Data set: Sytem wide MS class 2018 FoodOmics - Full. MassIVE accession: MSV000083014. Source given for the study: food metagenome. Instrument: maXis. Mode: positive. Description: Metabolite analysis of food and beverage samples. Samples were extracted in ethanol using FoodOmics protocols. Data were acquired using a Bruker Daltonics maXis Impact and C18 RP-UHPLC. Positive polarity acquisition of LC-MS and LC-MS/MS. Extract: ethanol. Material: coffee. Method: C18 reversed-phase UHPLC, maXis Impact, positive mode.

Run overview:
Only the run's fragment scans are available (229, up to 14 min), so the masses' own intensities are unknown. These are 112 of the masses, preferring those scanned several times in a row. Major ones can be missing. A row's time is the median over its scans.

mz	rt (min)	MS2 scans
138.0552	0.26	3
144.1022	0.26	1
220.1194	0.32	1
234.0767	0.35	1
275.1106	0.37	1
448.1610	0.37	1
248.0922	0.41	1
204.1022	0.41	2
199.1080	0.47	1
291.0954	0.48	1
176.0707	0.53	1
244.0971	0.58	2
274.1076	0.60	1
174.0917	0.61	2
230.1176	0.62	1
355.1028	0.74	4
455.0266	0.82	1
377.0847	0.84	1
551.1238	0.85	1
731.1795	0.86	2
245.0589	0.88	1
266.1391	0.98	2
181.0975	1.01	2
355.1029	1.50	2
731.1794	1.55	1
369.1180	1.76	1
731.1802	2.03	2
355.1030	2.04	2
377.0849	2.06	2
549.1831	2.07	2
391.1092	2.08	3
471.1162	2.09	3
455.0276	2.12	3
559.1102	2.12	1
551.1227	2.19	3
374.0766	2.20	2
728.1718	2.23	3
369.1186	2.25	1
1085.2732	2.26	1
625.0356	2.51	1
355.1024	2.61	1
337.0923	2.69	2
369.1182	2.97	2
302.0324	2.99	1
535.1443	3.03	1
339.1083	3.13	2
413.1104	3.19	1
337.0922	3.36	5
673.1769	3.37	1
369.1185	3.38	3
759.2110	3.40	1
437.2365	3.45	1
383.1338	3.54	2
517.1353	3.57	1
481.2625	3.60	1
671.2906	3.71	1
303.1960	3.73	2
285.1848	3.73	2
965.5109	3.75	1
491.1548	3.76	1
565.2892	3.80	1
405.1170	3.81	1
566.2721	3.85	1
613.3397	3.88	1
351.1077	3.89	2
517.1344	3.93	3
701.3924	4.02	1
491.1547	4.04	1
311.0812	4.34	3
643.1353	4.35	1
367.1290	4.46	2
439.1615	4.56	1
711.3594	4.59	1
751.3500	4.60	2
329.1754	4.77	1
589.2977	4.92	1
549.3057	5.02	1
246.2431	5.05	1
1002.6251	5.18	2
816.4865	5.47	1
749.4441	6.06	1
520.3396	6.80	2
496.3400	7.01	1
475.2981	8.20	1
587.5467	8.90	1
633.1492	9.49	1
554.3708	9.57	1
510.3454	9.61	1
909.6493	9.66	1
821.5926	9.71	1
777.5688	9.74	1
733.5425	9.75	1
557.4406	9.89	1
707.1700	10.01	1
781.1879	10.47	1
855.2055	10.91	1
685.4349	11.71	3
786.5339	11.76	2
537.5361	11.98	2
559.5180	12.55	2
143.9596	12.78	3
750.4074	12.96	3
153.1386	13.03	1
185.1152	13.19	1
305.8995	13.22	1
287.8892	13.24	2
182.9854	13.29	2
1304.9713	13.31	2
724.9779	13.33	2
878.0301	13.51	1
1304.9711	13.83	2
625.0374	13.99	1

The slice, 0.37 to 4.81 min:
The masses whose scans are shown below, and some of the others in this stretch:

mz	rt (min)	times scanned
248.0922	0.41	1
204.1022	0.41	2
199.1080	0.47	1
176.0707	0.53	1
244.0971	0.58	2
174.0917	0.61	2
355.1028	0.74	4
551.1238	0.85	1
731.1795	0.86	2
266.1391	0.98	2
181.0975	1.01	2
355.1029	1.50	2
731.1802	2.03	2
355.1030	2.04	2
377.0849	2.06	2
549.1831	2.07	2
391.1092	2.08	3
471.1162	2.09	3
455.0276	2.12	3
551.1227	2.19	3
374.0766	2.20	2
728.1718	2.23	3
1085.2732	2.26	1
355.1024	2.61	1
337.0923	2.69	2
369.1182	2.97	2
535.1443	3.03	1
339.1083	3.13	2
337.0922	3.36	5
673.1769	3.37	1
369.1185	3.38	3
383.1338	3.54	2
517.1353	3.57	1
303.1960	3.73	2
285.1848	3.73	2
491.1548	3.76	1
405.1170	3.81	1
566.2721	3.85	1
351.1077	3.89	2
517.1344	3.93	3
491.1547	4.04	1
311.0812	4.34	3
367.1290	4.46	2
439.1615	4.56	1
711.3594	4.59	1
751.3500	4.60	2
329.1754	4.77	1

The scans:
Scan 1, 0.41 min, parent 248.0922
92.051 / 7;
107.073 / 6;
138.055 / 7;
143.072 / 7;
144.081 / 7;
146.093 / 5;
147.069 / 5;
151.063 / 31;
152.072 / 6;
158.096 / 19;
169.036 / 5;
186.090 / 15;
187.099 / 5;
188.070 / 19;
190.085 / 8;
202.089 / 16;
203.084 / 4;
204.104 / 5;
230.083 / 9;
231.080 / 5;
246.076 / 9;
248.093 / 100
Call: Ion formula probably C13H14NO4+. This scan alone may not settle the call.

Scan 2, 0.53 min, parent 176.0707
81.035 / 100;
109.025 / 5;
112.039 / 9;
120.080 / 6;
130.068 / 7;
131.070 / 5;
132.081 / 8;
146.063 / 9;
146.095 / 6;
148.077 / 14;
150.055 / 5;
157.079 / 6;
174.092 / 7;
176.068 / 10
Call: The ion is C10H10NO2+. May be an in-source fragment.

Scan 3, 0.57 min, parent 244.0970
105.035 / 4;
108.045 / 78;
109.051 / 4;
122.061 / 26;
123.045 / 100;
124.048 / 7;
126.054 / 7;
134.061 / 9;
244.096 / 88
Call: C14H14NO3+; most likely C14H13NO3 as [M+H]+. No structure assigned.
Annotated peaks: 105.035: C7H5O+ (C7H9NO2 lost); 108.045: C6H6NO+ (C8H8O2 lost); 122.061: C7H8NO+ (C7H6O2 lost); 123.045: C7H7O2+ (C7H7NO lost); 126.054: C6H8NO2+ (C8H6O lost); 134.061: C8H8NO+ (C6H6O2 lost); 244.096: C14H14NO3+ precursor

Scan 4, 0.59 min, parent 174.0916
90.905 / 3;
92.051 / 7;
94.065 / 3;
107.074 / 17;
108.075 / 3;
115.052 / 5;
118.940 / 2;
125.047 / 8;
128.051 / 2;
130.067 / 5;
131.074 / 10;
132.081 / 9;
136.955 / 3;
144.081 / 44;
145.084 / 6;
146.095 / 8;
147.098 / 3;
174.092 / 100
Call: The ion is C11H12NO+. This scan alone may not settle the call.
Annotated peaks: 94.065: C6H8N+ (C5H4O lost); 107.074: C7H9N+•; 131.074: C9H9N+•; 132.081: C9H10N+ (C2H2O lost); 144.081: C10H10N+ (CH2O lost); 174.092: C11H12NO+ precursor

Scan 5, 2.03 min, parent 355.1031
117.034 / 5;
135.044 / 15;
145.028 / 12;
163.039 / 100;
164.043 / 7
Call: [M+H]+, C16H18O9, O=C(C=Cc1ccc(O)c(O)c1)OC1CC(O)(C(=O)O)CC(O)C1O, Chlorogenic Acid [level 2] Could also be Cryptochlorogenic acid (O=C(C=Cc1ccc(O)c(O)c1)OC1C(O)CC(O)(C(=O)O)CC1O). (Organic oxygen compounds / Organooxygen compounds).
Annotated peaks: 117.034: C8H5O+; 135.044: C8H7O2+; 145.028: C9H5O2+; 163.039: C9H7O3+ (C7H12O6 lost)

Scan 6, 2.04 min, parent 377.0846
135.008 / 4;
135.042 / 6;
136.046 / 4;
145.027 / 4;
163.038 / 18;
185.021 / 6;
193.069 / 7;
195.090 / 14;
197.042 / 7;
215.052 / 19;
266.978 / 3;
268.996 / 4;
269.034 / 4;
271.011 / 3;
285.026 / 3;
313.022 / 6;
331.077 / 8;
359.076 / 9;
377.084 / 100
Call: Comes out with scan 5, and together they fit one molecule, C16H18O9, as [M+H]+ there and [M+Na]+ here. So this ion is probably C16H18NaO9+.

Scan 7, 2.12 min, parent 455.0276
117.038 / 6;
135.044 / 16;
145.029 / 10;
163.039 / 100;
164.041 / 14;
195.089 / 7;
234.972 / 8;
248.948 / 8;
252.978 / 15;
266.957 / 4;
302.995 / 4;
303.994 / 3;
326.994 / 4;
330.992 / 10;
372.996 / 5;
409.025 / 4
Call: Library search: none. Candidate ion formulas, none certain: C12H16N4O11PS+ 0.11.

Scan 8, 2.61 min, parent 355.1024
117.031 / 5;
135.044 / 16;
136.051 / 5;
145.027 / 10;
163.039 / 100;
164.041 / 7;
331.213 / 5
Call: [M+H]+ of C16H18O9, probably Chlorogenic Acid, O=C(C=Cc1ccc(O)c(O)c1)OC1CC(O)(C(=O)O)CC(O)C1O. Likely class: Cinnamic acids and derivatives.
Annotated peaks: 135.044: C8H7O2+ (*C=Cc1ccc(O)c(O)c1); 163.039: C9H7O3+ caffeoyl acylium
Chance of each structure for C16H18O9 [M+H]+: Chlorogenic Acid, O=C(C=Cc1ccc(O)c(O)c1)OC1CC(O)(C(=O)O)CC(O)C1O (0.87); Cryptochlorogenic acid, O=C(C=Cc1ccc(O)c(O)c1)OC1C(O)CC(O)(C(=O)O)CC1O (0.04); none of these (0.09)

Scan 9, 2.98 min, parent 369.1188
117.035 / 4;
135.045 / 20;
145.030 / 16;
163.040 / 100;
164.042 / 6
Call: C17H21O9+; most likely C17H20O9 as [M+H]+. No structure assigned. Likely class: Cinnamic acids and derivatives.
Annotated peaks: 135.045: C8H7O2+; 163.040: C9H7O3+

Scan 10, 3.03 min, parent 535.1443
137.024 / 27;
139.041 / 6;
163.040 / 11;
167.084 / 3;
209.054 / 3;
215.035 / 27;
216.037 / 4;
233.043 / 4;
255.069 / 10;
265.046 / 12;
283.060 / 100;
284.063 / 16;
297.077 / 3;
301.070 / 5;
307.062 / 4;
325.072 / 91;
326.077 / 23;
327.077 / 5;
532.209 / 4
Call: Ion formula probably C25H27O13+.

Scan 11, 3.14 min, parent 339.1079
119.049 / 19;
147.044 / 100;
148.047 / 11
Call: Tentatively 4-P-Coumaroylquinic acid, O=C(C=Cc1ccc(O)cc1)OC1C(O)CC(O)(C(=O)O)CC1O or a related isomer (C16H18O8, [M+H]+).
Annotated peaks: 119.049: C8H7O+; 147.044: C9H7O2+ (C7H12O6 lost)

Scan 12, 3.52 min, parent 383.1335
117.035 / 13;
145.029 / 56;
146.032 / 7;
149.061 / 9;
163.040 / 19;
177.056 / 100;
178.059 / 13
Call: The ion is C18H23O9+. This scan alone may not settle the call.

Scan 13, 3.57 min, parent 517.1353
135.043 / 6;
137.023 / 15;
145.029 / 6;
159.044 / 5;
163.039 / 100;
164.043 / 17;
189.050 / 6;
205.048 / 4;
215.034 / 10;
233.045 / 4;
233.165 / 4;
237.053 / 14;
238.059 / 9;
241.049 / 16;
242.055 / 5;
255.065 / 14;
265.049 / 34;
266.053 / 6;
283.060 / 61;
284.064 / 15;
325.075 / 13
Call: C25H25O12+; most likely C25H24O12 as [M+H]+. No structure assigned.
Annotated peaks: 137.023: C7H5O3+; 145.029: C9H5O2+; 159.044: C10H7O2+; 163.039: C9H7O3+; 215.034: C12H7O4+; 233.045: C12H9O5+; 255.065: C15H11O4+; 265.049: C16H9O4+; 283.060: C16H11O5+
Chance of each structure for C25H24O12 [M+H]+: O=C(C=Cc1ccc2c(c1)OC(=O)CC(c1ccc(O)c(O)c1)O2)OC1CC(O)(C(=O)O)CC(O)C1O (in silico) (0.08); Cynarin, O=C(C=Cc1ccc(O)c(O)c1)OC1CC(OC(=O)C=Cc2ccc(O)c(O)c2)(C(=O)O)CC(O)C1O (0.07); 3,4-di-O-caffeoylquinic acid, O=C(C=Cc1ccc(O)c(O)c1)OC1CC(O)(C(=O)O)CC(O)C1OC(=O)C=Cc1ccc(O)c(O)c1 (0.06); Isochlorogenic acid A, O=C(C=Cc1ccc(O)c(O)c1)OC1CC(O)(C(=O)O)CC(OC(=O)C=Cc2ccc(O)c(O)c2)C1O (0.05); none of these (0.74)

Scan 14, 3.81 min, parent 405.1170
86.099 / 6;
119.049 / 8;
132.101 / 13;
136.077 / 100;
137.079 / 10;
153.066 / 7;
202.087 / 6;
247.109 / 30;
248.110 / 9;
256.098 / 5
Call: Ion formula probably C18H22NaO9+. Another ion of the same compound would help confirm this. Much of the strong signal is not assigned to this ion.

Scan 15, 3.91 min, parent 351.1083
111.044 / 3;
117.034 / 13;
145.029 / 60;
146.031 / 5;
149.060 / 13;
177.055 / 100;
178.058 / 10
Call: The ion is C17H19O8+.
Annotated peaks: 117.034: C8H5O+; 145.029: C9H5O2+; 149.060: C9H9O2+; 177.055: C10H9O3+ (C7H10O5 lost)

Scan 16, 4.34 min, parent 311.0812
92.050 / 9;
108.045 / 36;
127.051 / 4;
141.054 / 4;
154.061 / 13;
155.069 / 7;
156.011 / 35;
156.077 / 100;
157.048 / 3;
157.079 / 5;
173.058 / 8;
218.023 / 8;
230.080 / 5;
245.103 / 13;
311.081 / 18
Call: [M+H]+ of C12H14N4O4S, probably Sulfadimethoxine, COc1cc(NS(=O)(=O)c2ccc(N)cc2)nc(OC)n1. Likely class: Benzene and substituted derivatives.
Annotated peaks: 92.050: C6H6N+ (*c1ccc(N)cc1); 108.045: C6H6NO+; 127.051: C5H7N2O2+ (C7H8N2O2S lost); 154.061: C6H8N3O2+ (*Nc1cc(OC)nc(OC)n1); 156.011: C6H6NO2S+ (*S(=O)(=O)c1ccc(N)cc1); 156.077: C6H10N3O2+ (*Nc1cc(OC)nc(OC)n1); 218.023: C6H8N3O4S+ (*S(=O)(=O)Nc1cc(OC)nc(OC)n1); 245.103: C12H13N4O2+ (H2O2S lost); 311.081: C12H15N4O4S+ precursor
Chance of each structure for C12H14N4O4S [M+H]+: Sulfadimethoxine, COc1cc(NS(=O)(=O)c2ccc(N)cc2)nc(OC)n1 (0.79); sulphamoprine, COc1cc(OC)nc(NS(=O)(=O)c2ccc(N)cc2)n1 (0.09); Sulfadoxine, COc1ncnc(NS(=O)(=O)c2ccc(N)cc2)c1OC (0.05); none of these (0.07)

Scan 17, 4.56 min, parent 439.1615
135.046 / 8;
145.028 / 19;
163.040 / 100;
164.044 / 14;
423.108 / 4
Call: C21H27O10+; most likely C21H26O10 as [M+H]+. No structure assigned.
Annotated peaks: 145.028: C9H5O2+; 163.040: C9H7O3+

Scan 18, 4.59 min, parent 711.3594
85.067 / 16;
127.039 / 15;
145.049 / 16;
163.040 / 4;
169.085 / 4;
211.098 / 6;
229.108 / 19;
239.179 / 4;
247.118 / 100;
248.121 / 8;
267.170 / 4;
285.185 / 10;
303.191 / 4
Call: Ion formula probably C36H55O14+.
Annotated peaks: 127.039: C6H7O3+; 145.049: C6H9O4+; 163.040: C9H7O3+; 229.108: C11H17O5+; 239.179: C18H23+; 247.118: C11H19O6+; 285.185: C19H25O2+

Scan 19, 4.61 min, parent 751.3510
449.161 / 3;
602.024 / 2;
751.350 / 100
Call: Ion formula probably C36H56NaO15+. This scan alone may not settle the call.

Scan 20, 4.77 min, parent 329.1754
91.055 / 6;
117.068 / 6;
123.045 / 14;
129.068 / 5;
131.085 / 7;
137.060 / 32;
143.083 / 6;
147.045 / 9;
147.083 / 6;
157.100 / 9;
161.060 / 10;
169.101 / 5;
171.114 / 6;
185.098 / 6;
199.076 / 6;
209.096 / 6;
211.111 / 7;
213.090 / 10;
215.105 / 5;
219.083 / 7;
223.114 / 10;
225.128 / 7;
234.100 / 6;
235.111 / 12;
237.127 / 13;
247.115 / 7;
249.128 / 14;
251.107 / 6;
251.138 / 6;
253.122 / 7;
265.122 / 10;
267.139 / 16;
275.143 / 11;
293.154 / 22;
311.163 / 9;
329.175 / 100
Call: C20H25O4+; most likely C20H24O4 as [M+H]+. No structure assigned.
Annotated peaks: 91.055: C7H7+; 123.045: C7H7O2+; 131.085: C10H11+ (C10H14O4 lost); 137.060: C8H9O2+ (C12H16O2 lost); 147.045: C9H7O2+ (C11H18O2 lost); 161.060: C10H9O2+ (C10H16O2 lost); 169.101: C13H13+ (C7H12O4 lost); 199.076: C13H11O2+ (C7H14O2 lost); 209.096: C15H13O+ (C5H12O3 lost); 225.128: C16H17O+ (C4H8O3 lost); 237.127: C17H17O+ (C3H8O3 lost); 249.128: C18H17O+; 251.107: C17H15O2+; 253.122: C17H17O2+ (C3H8O2 lost); 265.122: C18H17O2+; 267.139: C18H19O2+ (C2H6O2 lost); 275.143: C20H19O+ (3 H2O lost); 293.154: C20H21O2+ (2 H2O lost); 329.175: C20H25O4+ precursor

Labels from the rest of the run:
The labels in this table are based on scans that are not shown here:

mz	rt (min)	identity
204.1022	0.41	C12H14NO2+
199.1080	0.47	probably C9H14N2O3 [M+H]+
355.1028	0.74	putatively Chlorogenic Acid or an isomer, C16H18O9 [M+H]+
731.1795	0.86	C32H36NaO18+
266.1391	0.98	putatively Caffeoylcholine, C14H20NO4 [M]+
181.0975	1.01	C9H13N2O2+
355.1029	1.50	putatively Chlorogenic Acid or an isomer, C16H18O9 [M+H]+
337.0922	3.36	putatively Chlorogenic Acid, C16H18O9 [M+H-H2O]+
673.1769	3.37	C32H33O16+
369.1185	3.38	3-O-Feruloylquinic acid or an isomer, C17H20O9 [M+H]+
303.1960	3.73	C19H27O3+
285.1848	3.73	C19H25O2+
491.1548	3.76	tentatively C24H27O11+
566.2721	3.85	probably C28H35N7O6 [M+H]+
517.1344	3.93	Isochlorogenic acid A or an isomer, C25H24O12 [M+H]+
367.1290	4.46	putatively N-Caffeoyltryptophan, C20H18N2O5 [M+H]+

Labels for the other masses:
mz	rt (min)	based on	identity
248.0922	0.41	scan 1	tentatively C13H14NO4+
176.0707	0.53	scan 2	probably C10H10NO2+
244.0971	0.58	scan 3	probably C14H13NO3 [M+H]+
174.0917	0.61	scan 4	probably C11H12NO+
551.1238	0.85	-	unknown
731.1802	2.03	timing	probably [2M+Na]+ of the molecule that gives 355.1030 (putatively Chlorogenic Acid or an isomer)
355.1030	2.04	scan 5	putatively Chlorogenic Acid or an isomer, C16H18O9 [M+H]+
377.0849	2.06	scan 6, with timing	probably [M+Na]+ of the molecule that gives 355.1030 (putatively Chlorogenic Acid or an isomer)
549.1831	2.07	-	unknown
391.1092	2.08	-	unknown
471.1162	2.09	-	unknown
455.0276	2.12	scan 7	unknown
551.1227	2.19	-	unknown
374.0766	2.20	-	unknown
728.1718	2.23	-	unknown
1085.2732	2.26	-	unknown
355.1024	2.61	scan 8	likely Chlorogenic Acid, C16H18O9 [M+H]+
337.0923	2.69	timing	probably [M+H-H2O]+ of the molecule that gives 355.1024 (likely Chlorogenic Acid)
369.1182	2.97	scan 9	probably C17H20O9 [M+H]+
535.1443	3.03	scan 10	tentatively C25H27O13+
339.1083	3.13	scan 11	tentatively 4-P-Coumaroylquinic acid or an isomer, C16H18O8 [M+H]+
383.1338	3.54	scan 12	probably C18H23O9+
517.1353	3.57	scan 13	probably C25H24O12 [M+H]+
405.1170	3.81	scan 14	tentatively C18H22NaO9+ (the spectrum may be mixed)
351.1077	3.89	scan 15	C17H19O8+
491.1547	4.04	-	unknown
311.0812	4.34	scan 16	likely Sulfadimethoxine, C12H14N4O4S [M+H]+, often an added standard
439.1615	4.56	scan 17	probably C21H26O10 [M+H]+
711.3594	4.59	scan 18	tentatively C36H55O14+
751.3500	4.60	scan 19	tentatively C36H56NaO15+
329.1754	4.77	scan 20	probably C20H24O4 [M+H]+

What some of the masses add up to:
- At 2.04 min, 3 masses probably come from one molecule, putatively Chlorogenic Acid or an isomer (C16H18O9): 355.1030 [M+H]+, 377.0849 [M+Na]+ and 731.1802 [2M+Na]+.
- At 2.61 min, 2 masses probably come from one molecule, likely Chlorogenic Acid (C16H18O9): 355.1024 [M+H]+ and 337.0923 [M+H-H2O]+.